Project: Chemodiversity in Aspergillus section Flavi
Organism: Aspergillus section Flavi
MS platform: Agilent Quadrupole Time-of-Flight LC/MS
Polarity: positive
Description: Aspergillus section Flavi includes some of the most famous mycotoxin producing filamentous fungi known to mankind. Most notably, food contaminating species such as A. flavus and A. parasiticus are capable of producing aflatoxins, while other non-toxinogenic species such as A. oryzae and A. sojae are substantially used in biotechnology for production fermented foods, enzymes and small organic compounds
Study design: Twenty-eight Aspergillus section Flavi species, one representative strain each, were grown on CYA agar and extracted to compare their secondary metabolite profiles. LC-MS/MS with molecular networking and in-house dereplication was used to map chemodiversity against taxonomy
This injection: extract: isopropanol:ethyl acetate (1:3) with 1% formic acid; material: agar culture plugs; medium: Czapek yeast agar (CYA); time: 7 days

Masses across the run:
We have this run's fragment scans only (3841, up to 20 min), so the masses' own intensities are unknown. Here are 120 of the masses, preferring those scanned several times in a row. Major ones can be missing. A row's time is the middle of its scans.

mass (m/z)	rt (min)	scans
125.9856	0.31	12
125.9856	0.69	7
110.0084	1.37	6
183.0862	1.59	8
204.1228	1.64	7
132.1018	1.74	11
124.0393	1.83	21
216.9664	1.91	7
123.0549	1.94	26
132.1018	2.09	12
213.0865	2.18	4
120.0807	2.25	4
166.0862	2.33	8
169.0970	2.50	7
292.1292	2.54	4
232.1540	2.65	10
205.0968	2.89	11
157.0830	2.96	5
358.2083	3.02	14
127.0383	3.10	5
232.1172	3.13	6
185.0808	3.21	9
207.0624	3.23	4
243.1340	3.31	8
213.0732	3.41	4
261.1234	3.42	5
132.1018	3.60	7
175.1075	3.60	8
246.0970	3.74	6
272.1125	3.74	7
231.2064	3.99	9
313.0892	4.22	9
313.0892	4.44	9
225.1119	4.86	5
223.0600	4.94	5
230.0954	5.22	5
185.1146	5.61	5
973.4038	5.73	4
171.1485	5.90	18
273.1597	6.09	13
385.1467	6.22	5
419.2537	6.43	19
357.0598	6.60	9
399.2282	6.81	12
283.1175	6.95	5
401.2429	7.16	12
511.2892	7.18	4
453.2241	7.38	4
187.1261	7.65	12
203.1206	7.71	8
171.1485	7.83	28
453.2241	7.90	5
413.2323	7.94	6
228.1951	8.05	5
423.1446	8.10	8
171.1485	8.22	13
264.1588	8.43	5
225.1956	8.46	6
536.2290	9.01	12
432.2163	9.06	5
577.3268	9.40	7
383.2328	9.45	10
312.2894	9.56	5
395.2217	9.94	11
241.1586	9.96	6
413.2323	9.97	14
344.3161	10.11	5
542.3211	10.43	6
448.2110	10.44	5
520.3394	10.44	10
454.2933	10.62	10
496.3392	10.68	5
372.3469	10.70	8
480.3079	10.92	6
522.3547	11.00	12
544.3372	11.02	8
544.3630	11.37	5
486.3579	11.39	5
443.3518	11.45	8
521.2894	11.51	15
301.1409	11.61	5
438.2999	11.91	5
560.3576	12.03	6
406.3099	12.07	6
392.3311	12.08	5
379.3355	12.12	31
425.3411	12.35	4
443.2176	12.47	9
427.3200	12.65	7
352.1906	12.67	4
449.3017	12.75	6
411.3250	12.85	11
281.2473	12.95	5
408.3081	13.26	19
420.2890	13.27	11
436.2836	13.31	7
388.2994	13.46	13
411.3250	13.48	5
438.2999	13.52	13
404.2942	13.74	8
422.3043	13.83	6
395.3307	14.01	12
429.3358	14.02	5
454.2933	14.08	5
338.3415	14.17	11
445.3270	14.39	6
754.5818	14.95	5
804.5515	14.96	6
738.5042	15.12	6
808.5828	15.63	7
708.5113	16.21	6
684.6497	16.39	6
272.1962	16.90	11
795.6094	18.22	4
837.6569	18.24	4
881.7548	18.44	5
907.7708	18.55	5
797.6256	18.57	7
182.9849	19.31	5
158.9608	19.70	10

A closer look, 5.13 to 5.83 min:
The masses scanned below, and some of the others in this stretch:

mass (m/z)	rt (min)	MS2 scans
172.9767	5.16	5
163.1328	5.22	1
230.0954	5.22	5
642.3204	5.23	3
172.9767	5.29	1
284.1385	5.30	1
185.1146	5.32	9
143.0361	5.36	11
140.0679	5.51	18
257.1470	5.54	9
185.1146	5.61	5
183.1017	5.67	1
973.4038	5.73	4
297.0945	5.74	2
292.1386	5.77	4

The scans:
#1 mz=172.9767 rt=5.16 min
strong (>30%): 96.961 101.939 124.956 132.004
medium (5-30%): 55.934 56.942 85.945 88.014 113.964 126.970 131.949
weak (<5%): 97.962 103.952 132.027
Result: Reads as inorganic or metal-containing ion. (p = 0.80)

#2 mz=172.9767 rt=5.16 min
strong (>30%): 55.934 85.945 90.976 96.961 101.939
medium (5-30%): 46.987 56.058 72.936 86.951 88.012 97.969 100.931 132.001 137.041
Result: Reads as inorganic or metal-containing ion. (p = 0.80)

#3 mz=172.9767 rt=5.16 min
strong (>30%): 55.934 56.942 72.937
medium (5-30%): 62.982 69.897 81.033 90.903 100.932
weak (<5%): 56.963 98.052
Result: Reads as inorganic or metal-containing ion. (p = 0.80)

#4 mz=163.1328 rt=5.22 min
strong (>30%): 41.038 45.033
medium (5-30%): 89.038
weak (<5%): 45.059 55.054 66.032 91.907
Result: Likely formula C8H18O3 ([M+H]+, ion C8H19O3+). (p = 0.81).
Fragment ions: 45.033: C2H5O+; 41.038: C3H5+
Possible structures for C8H18O3 [M+H]+ (probability): CC(O)CCOCCC(C)O: 0.16; not listed: 0.84

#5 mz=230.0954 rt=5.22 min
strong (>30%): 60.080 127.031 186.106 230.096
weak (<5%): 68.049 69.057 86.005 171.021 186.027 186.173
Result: Ergothioneine, C9H16N3O2S, [M]+, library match (level 2). SMILES S=c1[nH]cc(CC(C(=O)O)[N+](C)(C)C)[nH]1.
Fragment ions: 230.096: C9H16N3O2S+ (precursor); 186.106: C8H16N3S+ loss of CO2; 171.021: C6H7N2O2S+ (piece *C(Cc1c[nH]c(=S)[nH]1)C(=O)O); 127.031: C5H7N2S+; 86.005: C3H4NS+; 60.080: C3H10N+ protonated trimethylamine

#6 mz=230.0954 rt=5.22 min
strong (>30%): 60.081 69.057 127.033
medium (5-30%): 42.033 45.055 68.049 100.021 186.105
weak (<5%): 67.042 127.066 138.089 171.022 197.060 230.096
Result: Putatively Ergothioneine (C9H15N3O2S, [M+H]+): C[N+](C)(C)C(Cc1cnc([S-])[nH]1)C(=O)O.
Fragment ions: 230.096: C9H16N3O2S+ (precursor); 186.105: C8H16N3S+ loss of CO2; 127.033: C5H7N2S+; 100.021: C4H6NS+; 68.049: C4H6N+; 60.081: C3H10N+ protonated trimethylamine

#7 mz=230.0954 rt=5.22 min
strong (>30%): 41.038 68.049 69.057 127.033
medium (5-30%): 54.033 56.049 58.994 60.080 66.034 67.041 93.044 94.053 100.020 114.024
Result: Ion formula C9H16N3O2S+; adduct and structure open. (p = 1.00).
Fragment ions: 127.033: C5H7N2S+; 94.053: C5H6N2+•; 93.044: C5H5N2+; 68.049: C4H6N+; 66.034: C4H4N+; 60.080: C3H10N+; 58.994: C2H3S+; 56.049: C3H6N+; 54.033: C3H4N+; 41.038: C3H5+

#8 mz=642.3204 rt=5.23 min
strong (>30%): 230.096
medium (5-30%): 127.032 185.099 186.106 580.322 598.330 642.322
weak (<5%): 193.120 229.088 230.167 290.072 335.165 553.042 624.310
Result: Mass differences fit CO2 to 598.330. Ranked ion formulas (unconfirmed): C34H48N3O7S+, score 0.28. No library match.

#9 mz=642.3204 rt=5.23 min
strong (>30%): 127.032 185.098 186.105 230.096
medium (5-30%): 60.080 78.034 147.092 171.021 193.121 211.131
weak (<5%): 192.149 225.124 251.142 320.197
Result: By mass alone: 147.092 C9H11N2+, 78.034 C5H4N+, 60.080 C3H10N+. No formula scored well. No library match.

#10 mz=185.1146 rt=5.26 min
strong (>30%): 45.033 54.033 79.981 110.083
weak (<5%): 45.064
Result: Ion formula C8H18NaO3+; adduct and structure open. This ion alone may not settle the call. Much of the strong signal is not assigned to this ion.

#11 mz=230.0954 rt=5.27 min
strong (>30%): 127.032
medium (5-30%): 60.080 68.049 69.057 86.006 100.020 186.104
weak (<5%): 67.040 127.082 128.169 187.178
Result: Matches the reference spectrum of Ergothioneine. Formula C9H15N3O2S, ion [M+H]+, structure C[N+](C)(C)C(Cc1cnc([S-])[nH]1)C(=O)O.
Fragment ions: 127.032: C5H7N2S+; 86.006: C3H4NS+; 68.049: C4H6N+; 60.080: C3H10N+ protonated trimethylamine

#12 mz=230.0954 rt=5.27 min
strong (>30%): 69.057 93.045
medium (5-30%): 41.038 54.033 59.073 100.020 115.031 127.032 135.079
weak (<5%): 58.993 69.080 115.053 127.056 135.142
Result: Ion formula C9H16N3O2S+; adduct and structure open. (p = 0.99).
Fragment ions: 135.079: C7H9N3+•; 127.032: C5H7N2S+; 93.045: C5H5N2+; 54.033: C3H4N+; 41.038: C3H5+

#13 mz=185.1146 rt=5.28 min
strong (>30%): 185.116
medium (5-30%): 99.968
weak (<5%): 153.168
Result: Reads as inorganic or metal-containing ion. This scan alone may not settle the call. (p = 0.78)

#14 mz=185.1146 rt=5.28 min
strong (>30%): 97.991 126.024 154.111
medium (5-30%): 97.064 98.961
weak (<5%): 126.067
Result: Reads as inorganic or metal-containing ion. This scan alone may not settle the call. (p = 0.78)

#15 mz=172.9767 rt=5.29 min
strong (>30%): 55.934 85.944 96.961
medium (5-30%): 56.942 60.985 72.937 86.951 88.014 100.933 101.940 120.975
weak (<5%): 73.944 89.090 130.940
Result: Reads as inorganic or metal-containing ion. (p = 0.80)

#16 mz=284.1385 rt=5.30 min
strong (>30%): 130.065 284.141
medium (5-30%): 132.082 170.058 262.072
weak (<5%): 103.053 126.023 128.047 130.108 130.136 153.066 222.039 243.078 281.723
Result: Likely cyclo(L-Trp-L-Pro), O=C1NC(Cc2c[nH]c3ccccc23)C(=O)N2CCCC12 or a close isomer (C16H17N3O2, [M+H]+). This scan alone may not settle the call. (p = 0.83).
Fragment ions: 284.141: C16H18N3O2+ (precursor); 130.065: C9H8N+

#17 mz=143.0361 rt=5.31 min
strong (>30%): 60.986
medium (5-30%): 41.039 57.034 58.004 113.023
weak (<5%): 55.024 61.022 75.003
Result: By mass alone: 41.039 C3H5+. No formula scored well. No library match.

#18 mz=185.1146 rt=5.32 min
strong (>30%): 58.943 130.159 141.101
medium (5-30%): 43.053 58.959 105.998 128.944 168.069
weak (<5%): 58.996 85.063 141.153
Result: Ion formula C8H18NaO3+; adduct and structure open. This ion alone may not settle the call. Much of the strong signal is not assigned to this ion.

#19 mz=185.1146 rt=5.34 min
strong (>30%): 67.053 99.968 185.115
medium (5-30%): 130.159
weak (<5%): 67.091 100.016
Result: Reads as inorganic or metal-containing ion. This scan alone may not settle the call. (p = 0.78)

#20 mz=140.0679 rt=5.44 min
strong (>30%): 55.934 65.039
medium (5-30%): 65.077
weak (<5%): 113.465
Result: Best ion formula, uncertain: C5H11NNaO2+. This scan alone may not settle the call. Much of the strong signal is not assigned to this ion.

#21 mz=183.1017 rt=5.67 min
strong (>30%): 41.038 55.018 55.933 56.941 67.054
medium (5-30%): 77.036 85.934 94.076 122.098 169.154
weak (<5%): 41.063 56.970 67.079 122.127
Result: Best ion formula, uncertain: C10H15O3+. Much of the strong signal is not assigned to this ion.

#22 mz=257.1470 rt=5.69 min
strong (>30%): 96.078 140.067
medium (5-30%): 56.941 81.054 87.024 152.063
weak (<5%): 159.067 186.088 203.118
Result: Ion formula C10H22N2NaO4+; adduct and structure open. (p = 0.94).
Fragment ions: 140.067: C5H11NNaO2+; 96.078: C4H11NNa+
Possible structures for C5H11NO2 [2M+Na]+ (probability): Diethylcarbamic acid, CCN(CC)C(=O)O: 0.07; VALINE, CC(C)C(N)C(=O)O: 0.03; not listed: 0.90

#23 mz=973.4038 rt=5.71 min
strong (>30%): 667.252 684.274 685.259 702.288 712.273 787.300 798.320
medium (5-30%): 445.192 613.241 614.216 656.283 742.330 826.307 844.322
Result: Best ion formula, uncertain: C46H57N10O14+. This scan alone may not settle the call. (p = 0.67).
Fragment ions: 844.322: C40H46N9O12+; 787.300: C33H43N10O13+

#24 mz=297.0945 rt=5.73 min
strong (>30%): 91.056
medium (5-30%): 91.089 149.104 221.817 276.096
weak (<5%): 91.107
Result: Ion formula C12H18NaO7+; adduct and structure open. This ion alone may not settle the call. Much of the strong signal is not assigned to this ion.

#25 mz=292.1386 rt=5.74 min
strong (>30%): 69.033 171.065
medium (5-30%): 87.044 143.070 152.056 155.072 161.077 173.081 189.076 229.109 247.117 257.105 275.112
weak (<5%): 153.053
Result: Likely formula C12H18O7 ([M+NH4]+, ion C12H22NO7+). (p = 0.97).
Fragment ions: 275.112: C12H19O7+ loss of NH3; 247.117: C11H19O6+ loss of CH3NO; 189.076: C8H13O5+; 173.081: C8H13O4+; 171.065: C8H11O4+; 152.056: C4H10NO5+; 143.070: C7H11O3+; 87.044: C4H7O2+; 69.033: C4H5O+

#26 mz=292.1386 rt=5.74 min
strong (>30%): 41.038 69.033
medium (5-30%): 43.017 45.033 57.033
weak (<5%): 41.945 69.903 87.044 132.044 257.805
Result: Ion formula C12H22NO7+; adduct and structure open. (p = 0.96).
Fragment ions: 69.033: C4H5O+; 57.033: C3H5O+; 45.033: C2H5O+; 41.038: C3H5+

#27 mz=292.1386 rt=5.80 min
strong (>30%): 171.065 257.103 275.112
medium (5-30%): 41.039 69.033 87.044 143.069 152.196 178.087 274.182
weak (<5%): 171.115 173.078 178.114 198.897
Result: Likely formula C12H18O7 ([M+NH4]+, ion C12H22NO7+). (p = 0.96).
Fragment ions: 275.112: C12H19O7+ loss of NH3; 171.065: C8H11O4+; 87.044: C4H7O2+; 69.033: C4H5O+; 41.039: C3H5+

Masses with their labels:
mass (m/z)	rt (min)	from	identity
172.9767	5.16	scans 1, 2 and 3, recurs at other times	probably an inorganic or metal-containing ion (perhaps background, or a peak's tail)
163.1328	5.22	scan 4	probably C8H18O3 [M+H]+
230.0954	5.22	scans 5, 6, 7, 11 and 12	putatively Ergothioneine, C9H16N3O2S [M]+
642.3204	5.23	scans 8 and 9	unknown
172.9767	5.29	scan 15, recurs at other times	probably an inorganic or metal-containing ion (perhaps background, or a peak's tail)
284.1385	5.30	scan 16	likely cyclo(L-Trp-L-Pro) or an isomer, C16H17N3O2 [M+H]+
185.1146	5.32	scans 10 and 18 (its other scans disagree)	probably C8H18NaO3+ (the spectrum may be mixed)
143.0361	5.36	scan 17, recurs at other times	unknown (perhaps background, or a peak's tail)
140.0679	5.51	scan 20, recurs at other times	tentatively C5H11NNaO2+ (the spectrum may be mixed) (perhaps background, or a peak's tail)
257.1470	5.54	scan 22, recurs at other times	C10H22N2NaO4+ (perhaps background, or a peak's tail)
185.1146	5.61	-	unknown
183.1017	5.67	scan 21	tentatively C10H15O3+ (the spectrum may be mixed)
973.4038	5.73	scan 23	tentatively C46H57N10O14+
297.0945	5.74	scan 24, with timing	probably [M+Na]+ of the molecule that gives 292.1386 (C12H18O7)
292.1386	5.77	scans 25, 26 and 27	probably C12H18O7 [M+NH4]+

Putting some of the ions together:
- At 5.77 min, 2 masses probably come from one molecule, C12H18O7: 292.1386 [M+NH4]+ and 297.0945 [M+Na]+.